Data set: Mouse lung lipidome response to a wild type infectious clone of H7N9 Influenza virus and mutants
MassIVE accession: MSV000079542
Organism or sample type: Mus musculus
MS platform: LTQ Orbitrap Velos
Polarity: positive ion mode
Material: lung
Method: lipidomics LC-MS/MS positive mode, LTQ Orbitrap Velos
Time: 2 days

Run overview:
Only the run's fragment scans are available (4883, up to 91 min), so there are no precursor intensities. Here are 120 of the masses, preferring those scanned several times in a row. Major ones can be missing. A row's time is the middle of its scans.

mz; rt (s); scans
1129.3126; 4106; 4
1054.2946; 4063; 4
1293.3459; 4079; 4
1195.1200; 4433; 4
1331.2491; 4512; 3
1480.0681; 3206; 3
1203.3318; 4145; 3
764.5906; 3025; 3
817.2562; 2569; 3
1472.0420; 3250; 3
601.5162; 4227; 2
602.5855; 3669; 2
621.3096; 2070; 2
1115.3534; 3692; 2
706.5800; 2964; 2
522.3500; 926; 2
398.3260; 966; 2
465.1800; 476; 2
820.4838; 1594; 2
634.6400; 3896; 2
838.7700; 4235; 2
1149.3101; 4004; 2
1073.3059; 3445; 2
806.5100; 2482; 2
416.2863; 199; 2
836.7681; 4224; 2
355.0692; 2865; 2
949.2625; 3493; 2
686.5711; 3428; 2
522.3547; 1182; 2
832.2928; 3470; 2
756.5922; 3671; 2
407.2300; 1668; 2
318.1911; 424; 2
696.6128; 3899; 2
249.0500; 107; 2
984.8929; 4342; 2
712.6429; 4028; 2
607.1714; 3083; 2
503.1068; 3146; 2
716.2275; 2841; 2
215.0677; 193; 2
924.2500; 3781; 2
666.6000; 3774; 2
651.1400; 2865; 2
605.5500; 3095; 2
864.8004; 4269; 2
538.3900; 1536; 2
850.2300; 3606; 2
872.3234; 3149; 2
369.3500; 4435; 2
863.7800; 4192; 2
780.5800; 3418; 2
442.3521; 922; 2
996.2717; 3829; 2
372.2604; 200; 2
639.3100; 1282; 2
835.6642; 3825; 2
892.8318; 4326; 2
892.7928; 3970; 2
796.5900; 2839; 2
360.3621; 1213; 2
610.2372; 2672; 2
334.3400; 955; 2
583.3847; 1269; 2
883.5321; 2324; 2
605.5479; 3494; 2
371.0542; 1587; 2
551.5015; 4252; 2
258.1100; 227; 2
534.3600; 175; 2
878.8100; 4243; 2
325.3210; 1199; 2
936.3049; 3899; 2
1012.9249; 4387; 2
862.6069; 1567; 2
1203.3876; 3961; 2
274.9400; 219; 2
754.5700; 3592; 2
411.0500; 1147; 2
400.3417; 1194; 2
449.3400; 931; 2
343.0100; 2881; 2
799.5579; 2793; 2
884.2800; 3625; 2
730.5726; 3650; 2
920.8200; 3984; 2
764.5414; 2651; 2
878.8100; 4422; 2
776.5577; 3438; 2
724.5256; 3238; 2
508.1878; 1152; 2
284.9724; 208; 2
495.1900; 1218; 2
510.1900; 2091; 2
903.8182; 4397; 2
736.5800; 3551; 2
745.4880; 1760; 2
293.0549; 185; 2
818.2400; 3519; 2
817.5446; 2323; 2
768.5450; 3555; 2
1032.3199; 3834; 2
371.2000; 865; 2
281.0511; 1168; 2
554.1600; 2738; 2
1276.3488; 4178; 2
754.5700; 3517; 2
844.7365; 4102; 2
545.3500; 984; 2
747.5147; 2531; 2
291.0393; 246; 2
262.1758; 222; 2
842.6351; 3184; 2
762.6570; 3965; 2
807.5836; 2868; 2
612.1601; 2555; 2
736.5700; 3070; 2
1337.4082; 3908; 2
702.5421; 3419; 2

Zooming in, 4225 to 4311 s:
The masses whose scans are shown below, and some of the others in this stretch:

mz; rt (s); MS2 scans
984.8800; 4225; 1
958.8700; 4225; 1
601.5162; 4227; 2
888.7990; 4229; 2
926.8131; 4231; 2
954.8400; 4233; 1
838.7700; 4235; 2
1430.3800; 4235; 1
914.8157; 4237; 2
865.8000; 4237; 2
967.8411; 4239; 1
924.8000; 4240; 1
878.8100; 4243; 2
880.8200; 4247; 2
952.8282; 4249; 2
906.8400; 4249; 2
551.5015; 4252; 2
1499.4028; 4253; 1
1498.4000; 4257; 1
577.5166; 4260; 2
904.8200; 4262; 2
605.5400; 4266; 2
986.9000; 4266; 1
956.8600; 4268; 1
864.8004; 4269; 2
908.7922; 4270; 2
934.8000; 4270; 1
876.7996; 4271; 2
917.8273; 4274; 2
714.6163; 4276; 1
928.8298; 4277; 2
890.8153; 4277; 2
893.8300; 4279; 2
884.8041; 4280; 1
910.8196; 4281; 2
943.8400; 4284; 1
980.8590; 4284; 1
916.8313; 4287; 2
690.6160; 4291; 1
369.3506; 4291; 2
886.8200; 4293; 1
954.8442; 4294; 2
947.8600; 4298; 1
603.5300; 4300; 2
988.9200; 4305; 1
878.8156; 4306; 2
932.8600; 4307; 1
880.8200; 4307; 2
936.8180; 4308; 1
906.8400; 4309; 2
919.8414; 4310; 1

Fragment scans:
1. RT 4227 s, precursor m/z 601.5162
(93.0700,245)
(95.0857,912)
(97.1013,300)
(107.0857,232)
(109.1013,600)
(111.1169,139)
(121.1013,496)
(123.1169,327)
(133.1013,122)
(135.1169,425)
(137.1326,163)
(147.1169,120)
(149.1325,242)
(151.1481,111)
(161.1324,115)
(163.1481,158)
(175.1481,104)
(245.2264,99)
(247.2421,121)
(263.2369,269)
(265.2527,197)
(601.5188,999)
C39H69O4+; most likely C39H70O5 as [M+H-H2O]+. No structure assigned.
Annotated peaks:
- 93.0700 = C7H9+
- 95.0857 = C7H11+
- 97.1013 = C7H13+
- 107.0857 = C8H11+
- 109.1013 = C8H13+
- 111.1169 = C8H15+
- 121.1013 = C9H13+
- 123.1169 = C9H15+
- 133.1013 = C10H13+
- 135.1169 = C10H15+
- 137.1326 = C10H17+
- 147.1169 = C11H15+
- 149.1325 = C11H17+
- 151.1481 = C11H19+
- 161.1324 = C12H17+
- 163.1481 = C12H19+
- 175.1481 = C13H19+
- 245.2264 = C18H29+
- 247.2421 = C18H31+
- 263.2369 = C18H31O+
- 265.2527 = C18H33O+
- 601.5188 = C39H69O4+ precursor

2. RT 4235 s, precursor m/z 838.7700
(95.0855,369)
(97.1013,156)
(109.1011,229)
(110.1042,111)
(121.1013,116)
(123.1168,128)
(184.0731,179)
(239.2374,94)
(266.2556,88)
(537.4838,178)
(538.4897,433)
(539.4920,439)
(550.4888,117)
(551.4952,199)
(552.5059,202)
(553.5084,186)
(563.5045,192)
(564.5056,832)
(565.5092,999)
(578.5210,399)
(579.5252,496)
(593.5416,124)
Low-mass fragments fit 123.1168 C9H15+, 121.1013 C9H13+, 109.1011 C8H13+, 97.1013 C7H13+, 95.0855 C7H11+.

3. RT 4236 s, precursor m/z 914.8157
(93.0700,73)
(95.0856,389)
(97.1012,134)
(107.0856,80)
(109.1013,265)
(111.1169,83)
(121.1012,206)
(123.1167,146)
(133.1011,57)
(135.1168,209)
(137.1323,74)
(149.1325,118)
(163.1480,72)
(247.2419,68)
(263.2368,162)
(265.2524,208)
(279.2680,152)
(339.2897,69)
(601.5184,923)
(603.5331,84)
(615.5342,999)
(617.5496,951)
Lipid: TG 55:4 (C58H104O6, [M+NH4]+). Only the total of carbons and double bonds is known.
Annotated peaks:
- 93.0700 = C7H9+
- 95.0856 = C7H11+
- 97.1012 = C7H13+
- 107.0856 = C8H11+
- 109.1013 = C8H13+
- 111.1169 = C8H15+
- 121.1012 = C9H13+
- 123.1167 = C9H15+
- 133.1011 = C10H13+
- 135.1168 = C10H15+
- 137.1323 = C10H17+
- 149.1325 = C11H17+
- 163.1480 = C12H19+
- 247.2419 = C18H31+
- 263.2368 = C18H31O+
- 265.2524 = C18H33O+
- 279.2680 = C19H35O+
- 339.2897 = C21H39O3+
- 601.5184 = C39H69O4+
- 603.5331 = C39H71O4+
- 615.5342 = C40H71O4+
- 617.5496 = C40H73O4+

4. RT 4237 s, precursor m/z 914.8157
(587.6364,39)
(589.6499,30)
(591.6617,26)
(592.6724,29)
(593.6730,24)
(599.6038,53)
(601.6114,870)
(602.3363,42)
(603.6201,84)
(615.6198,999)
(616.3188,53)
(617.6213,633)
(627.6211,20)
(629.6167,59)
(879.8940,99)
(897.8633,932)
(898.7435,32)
Ion formula probably C58H108NO6+. A better scan would help confirm this.

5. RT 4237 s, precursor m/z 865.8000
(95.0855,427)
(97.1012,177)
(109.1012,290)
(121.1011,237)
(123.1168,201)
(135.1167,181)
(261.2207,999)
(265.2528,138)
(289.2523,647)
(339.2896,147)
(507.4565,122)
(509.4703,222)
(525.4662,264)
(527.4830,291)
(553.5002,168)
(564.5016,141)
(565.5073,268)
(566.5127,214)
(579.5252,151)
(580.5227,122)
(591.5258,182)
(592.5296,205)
Low-mass fragments fit 135.1167 C10H15+, 123.1168 C9H15+, 121.1011 C9H13+, 109.1012 C8H13+, 97.1012 C7H13+, 95.0855 C7H11+.

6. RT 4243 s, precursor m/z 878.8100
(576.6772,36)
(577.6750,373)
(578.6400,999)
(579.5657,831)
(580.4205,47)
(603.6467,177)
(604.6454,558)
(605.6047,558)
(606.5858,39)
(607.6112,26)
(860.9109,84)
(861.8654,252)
Ion formula probably C55H106NO6+. The selected precursor is its M+2 isotope peak.

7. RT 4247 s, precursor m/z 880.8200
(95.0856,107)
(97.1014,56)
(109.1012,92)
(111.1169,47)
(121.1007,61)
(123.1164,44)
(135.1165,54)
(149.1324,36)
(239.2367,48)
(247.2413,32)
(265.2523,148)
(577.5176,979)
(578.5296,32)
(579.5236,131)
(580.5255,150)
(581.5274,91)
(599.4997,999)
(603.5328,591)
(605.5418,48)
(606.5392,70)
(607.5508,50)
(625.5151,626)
Low-mass fragments fit 135.1165 C10H15+, 121.1007 C9H13+, 109.1012 C8H13+, 97.1014 C7H13+, 95.0856 C7H11+.

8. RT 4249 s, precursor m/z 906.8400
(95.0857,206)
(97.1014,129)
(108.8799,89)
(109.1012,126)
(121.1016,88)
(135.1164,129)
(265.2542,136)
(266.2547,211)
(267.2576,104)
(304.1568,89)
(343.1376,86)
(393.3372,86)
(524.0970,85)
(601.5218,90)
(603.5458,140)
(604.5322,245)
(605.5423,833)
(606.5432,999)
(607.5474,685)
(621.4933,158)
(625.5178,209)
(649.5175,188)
Ion formula probably C57H110NO6+. The selected precursor is its M+2 isotope peak.

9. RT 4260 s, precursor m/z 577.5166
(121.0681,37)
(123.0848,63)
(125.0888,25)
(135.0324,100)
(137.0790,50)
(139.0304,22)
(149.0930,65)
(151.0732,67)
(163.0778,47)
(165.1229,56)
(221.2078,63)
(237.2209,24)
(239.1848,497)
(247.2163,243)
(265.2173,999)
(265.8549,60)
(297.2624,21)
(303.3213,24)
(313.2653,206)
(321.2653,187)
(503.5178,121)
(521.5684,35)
The ion is C37H69O4+. A better scan would help confirm this.

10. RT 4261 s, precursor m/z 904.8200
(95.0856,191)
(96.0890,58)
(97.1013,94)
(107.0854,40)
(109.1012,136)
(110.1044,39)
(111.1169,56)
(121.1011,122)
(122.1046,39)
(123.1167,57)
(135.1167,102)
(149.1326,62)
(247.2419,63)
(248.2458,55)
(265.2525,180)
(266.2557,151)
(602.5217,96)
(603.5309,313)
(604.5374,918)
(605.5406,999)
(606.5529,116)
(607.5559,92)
Ion formula probably C57H108NO6+. Likely class: Glycerolipids. The selected precursor is its M+2 isotope peak.

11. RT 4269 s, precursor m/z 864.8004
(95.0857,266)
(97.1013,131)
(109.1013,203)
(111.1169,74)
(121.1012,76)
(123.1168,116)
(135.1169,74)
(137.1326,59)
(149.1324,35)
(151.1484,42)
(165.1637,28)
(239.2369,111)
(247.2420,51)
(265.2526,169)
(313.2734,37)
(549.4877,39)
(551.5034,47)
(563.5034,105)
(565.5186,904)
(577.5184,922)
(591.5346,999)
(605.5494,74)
Lipid: TG 51:1 (C54H102O6, [M+NH4]+). Sum composition; the individual chains are not resolved.
Annotated peaks:
- 95.0857 = C7H11+
- 97.1013 = C7H13+
- 109.1013 = C8H13+
- 111.1169 = C8H15+
- 121.1012 = C9H13+
- 123.1168 = C9H15+
- 135.1169 = C10H15+
- 137.1326 = C10H17+
- 151.1484 = C11H19+
- 239.2369 = C16H31O+
- 247.2420 = C18H31+
- 265.2526 = C18H33O+
- 551.5034 = C35H67O4+
- 563.5034 = C36H67O4+
- 565.5186 = C36H69O4+
- 577.5184 = C37H69O4+
- 591.5346 = C38H71O4+
- 605.5494 = C39H73O4+

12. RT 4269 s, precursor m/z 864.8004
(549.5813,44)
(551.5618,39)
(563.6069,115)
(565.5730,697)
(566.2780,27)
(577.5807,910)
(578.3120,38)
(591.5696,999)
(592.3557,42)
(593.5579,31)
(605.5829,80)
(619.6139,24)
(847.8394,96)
Ion formula probably C54H106NO6+.
Annotated peaks:
- 591.5696 = C39H75O3+

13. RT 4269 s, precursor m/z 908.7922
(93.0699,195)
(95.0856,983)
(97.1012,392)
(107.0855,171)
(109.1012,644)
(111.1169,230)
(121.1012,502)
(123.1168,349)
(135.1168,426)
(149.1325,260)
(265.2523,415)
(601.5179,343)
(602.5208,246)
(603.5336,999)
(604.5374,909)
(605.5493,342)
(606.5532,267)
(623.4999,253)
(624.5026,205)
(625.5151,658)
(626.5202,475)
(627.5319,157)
Low-mass fragments fit 149.1325 C11H17+, 135.1168 C10H15+, 123.1168 C9H15+, 121.1012 C9H13+, 111.1169 C8H15+, 109.1012 C8H13+, 107.0855 C8H11+, 97.1012 C7H13+, 95.0856 C7H11+, 93.0699 C7H9+.

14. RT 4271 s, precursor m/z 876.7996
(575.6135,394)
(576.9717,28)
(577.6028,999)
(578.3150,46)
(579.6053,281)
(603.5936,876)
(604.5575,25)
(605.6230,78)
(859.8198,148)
The ion is C55H106NO6+. A better scan would help confirm this.

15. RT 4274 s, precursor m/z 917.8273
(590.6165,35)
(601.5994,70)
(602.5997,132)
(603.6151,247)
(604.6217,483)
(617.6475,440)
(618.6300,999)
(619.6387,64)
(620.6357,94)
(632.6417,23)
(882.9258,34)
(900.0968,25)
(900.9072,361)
The ion is C57H109N2O6+. Another ion of the same compound would help confirm this.
Annotated peaks:
- 619.6387 = C42H83O2+

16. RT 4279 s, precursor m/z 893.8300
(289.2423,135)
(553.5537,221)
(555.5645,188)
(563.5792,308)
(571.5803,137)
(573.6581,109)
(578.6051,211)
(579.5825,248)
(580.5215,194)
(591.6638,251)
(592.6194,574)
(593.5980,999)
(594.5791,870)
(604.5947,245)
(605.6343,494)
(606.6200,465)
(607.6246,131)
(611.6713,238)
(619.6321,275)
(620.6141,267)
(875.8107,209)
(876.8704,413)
Ion formula probably C55H109N2O6+. Another ion of the same compound would help confirm this.

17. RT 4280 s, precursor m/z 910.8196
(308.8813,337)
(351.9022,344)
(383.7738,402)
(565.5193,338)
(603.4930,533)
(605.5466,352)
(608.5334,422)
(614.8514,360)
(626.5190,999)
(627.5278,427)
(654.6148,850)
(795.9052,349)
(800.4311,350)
Ion formula probably C59H108NO5+. A better scan would help confirm this.

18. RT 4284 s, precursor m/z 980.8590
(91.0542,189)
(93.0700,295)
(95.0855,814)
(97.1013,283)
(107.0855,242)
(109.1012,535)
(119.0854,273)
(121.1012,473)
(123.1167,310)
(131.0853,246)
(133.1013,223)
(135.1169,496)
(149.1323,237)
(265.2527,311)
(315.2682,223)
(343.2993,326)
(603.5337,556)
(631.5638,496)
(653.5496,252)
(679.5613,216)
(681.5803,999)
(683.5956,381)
Level 3: TG 60:6 | C63H110O6 | [M+NH4]+. Sum composition; the individual chains are not resolved.
Annotated peaks:
- 91.0542 = C7H7+
- 93.0700 = C7H9+
- 95.0855 = C7H11+
- 97.1013 = C7H13+
- 107.0855 = C8H11+
- 109.1012 = C8H13+
- 119.0854 = C9H11+
- 121.1012 = C9H13+
- 123.1167 = C9H15+
- 131.0853 = C10H11+
- 133.1013 = C10H13+
- 135.1169 = C10H15+
- 149.1323 = C11H17+
- 265.2527 = C18H33O+
- 315.2682 = C22H35O+
- 343.2993 = C24H39O+
- 603.5337 = C39H71O4+
- 631.5638 = C41H75O4+
- 653.5496 = C43H73O4+
- 681.5803 = C45H77O4+
- 683.5956 = C45H79O4+

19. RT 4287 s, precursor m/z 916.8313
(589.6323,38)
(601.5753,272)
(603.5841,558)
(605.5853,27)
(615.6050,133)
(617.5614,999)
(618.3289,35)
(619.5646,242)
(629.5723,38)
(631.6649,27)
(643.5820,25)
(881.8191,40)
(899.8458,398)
The ion is C58H110NO6+. Likely class: Glycerolipids.
Annotated peaks:
- 601.5753 = C37H77O5+
- 615.6050 = C42H79O2+

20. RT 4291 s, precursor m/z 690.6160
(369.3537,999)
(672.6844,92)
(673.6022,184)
cholesteryl ester; CE 20:4; C47H76O2; [M+NH4]+. Double-bond position and branching are not determined.

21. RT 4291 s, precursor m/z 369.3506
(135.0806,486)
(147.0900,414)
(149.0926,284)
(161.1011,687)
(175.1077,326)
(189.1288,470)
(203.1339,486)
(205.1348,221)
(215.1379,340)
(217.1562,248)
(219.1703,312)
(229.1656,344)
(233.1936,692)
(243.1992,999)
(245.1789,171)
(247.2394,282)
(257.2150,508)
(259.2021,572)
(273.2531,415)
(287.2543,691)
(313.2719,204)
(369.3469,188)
The ion is C27H45+. A better scan would help confirm this. Some main peaks are unassigned, so the spectrum may be mixed.

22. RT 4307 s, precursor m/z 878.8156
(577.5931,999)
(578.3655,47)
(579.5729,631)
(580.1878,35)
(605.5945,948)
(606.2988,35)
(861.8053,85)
Ion formula probably C55H108NO6+.
Annotated peaks:
- 577.5931 = C39H77O2+
- 579.5729 = C38H75O3+

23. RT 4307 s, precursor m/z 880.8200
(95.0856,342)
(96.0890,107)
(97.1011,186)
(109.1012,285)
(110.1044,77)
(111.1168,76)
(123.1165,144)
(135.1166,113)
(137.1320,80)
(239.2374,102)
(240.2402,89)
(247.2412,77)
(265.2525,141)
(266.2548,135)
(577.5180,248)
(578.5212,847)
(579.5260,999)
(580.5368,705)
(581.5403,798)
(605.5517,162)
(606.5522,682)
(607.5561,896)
Ion formula probably C55H108NO6+. The selected precursor is its M+2 isotope peak.

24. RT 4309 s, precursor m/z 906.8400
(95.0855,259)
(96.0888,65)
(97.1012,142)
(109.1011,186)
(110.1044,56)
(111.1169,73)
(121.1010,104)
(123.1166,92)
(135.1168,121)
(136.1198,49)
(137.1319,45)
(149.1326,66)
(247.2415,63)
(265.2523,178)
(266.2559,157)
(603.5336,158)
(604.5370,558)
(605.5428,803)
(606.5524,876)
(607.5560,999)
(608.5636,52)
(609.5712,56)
Ion formula probably C57H110NO6+. The selected precursor is its M+2 isotope peak.

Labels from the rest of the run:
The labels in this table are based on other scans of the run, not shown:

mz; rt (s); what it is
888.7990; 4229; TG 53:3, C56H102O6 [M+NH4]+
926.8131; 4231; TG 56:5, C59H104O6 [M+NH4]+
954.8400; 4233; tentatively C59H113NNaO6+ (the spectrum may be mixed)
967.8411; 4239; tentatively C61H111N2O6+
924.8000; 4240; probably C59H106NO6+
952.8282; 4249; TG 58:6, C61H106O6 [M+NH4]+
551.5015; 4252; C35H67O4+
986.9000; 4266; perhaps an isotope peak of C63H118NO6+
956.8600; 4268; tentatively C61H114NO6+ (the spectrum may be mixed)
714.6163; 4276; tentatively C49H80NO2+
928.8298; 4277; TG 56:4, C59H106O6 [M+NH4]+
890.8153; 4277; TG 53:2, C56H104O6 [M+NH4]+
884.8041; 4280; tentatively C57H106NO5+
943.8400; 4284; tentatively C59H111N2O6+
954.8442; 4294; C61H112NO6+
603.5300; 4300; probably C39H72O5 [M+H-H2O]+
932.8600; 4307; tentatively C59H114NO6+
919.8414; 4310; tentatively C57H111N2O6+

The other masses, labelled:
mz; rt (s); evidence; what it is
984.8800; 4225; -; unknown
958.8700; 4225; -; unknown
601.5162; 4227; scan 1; probably C39H70O5 [M+H-H2O]+
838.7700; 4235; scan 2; unknown
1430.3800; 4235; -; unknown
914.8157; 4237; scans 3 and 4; TG 55:4, C58H104O6 [M+NH4]+
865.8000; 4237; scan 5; unknown
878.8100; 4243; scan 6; perhaps an isotope peak of C55H106NO6+
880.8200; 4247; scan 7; unknown
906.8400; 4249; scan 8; perhaps an isotope peak of C57H110NO6+
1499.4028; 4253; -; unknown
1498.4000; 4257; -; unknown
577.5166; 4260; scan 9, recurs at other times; probably C37H69O4+ (perhaps background, or a peak's tail)
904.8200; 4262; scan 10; perhaps an isotope peak of C57H108NO6+
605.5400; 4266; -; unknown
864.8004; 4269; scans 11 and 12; TG 51:1, C54H102O6 [M+NH4]+
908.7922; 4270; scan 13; unknown
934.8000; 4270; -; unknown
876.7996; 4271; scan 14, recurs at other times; probably C55H106NO6+ (perhaps background, or a peak's tail)
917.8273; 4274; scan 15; probably C57H109N2O6+
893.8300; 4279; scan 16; tentatively C55H109N2O6+
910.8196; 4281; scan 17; tentatively C59H108NO5+
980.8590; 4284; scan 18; TG 60:6, C63H110O6 [M+NH4]+
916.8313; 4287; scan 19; C58H110NO6+
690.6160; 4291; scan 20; CE 20:4, C47H76O2 [M+NH4]+
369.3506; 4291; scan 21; probably C27H45+ (the spectrum may be mixed)
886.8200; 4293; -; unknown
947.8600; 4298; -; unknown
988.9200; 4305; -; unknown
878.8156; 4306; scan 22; tentatively C55H108NO6+
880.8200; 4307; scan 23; perhaps an isotope peak of C55H108NO6+
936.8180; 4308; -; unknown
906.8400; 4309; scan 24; perhaps an isotope peak of C57H110NO6+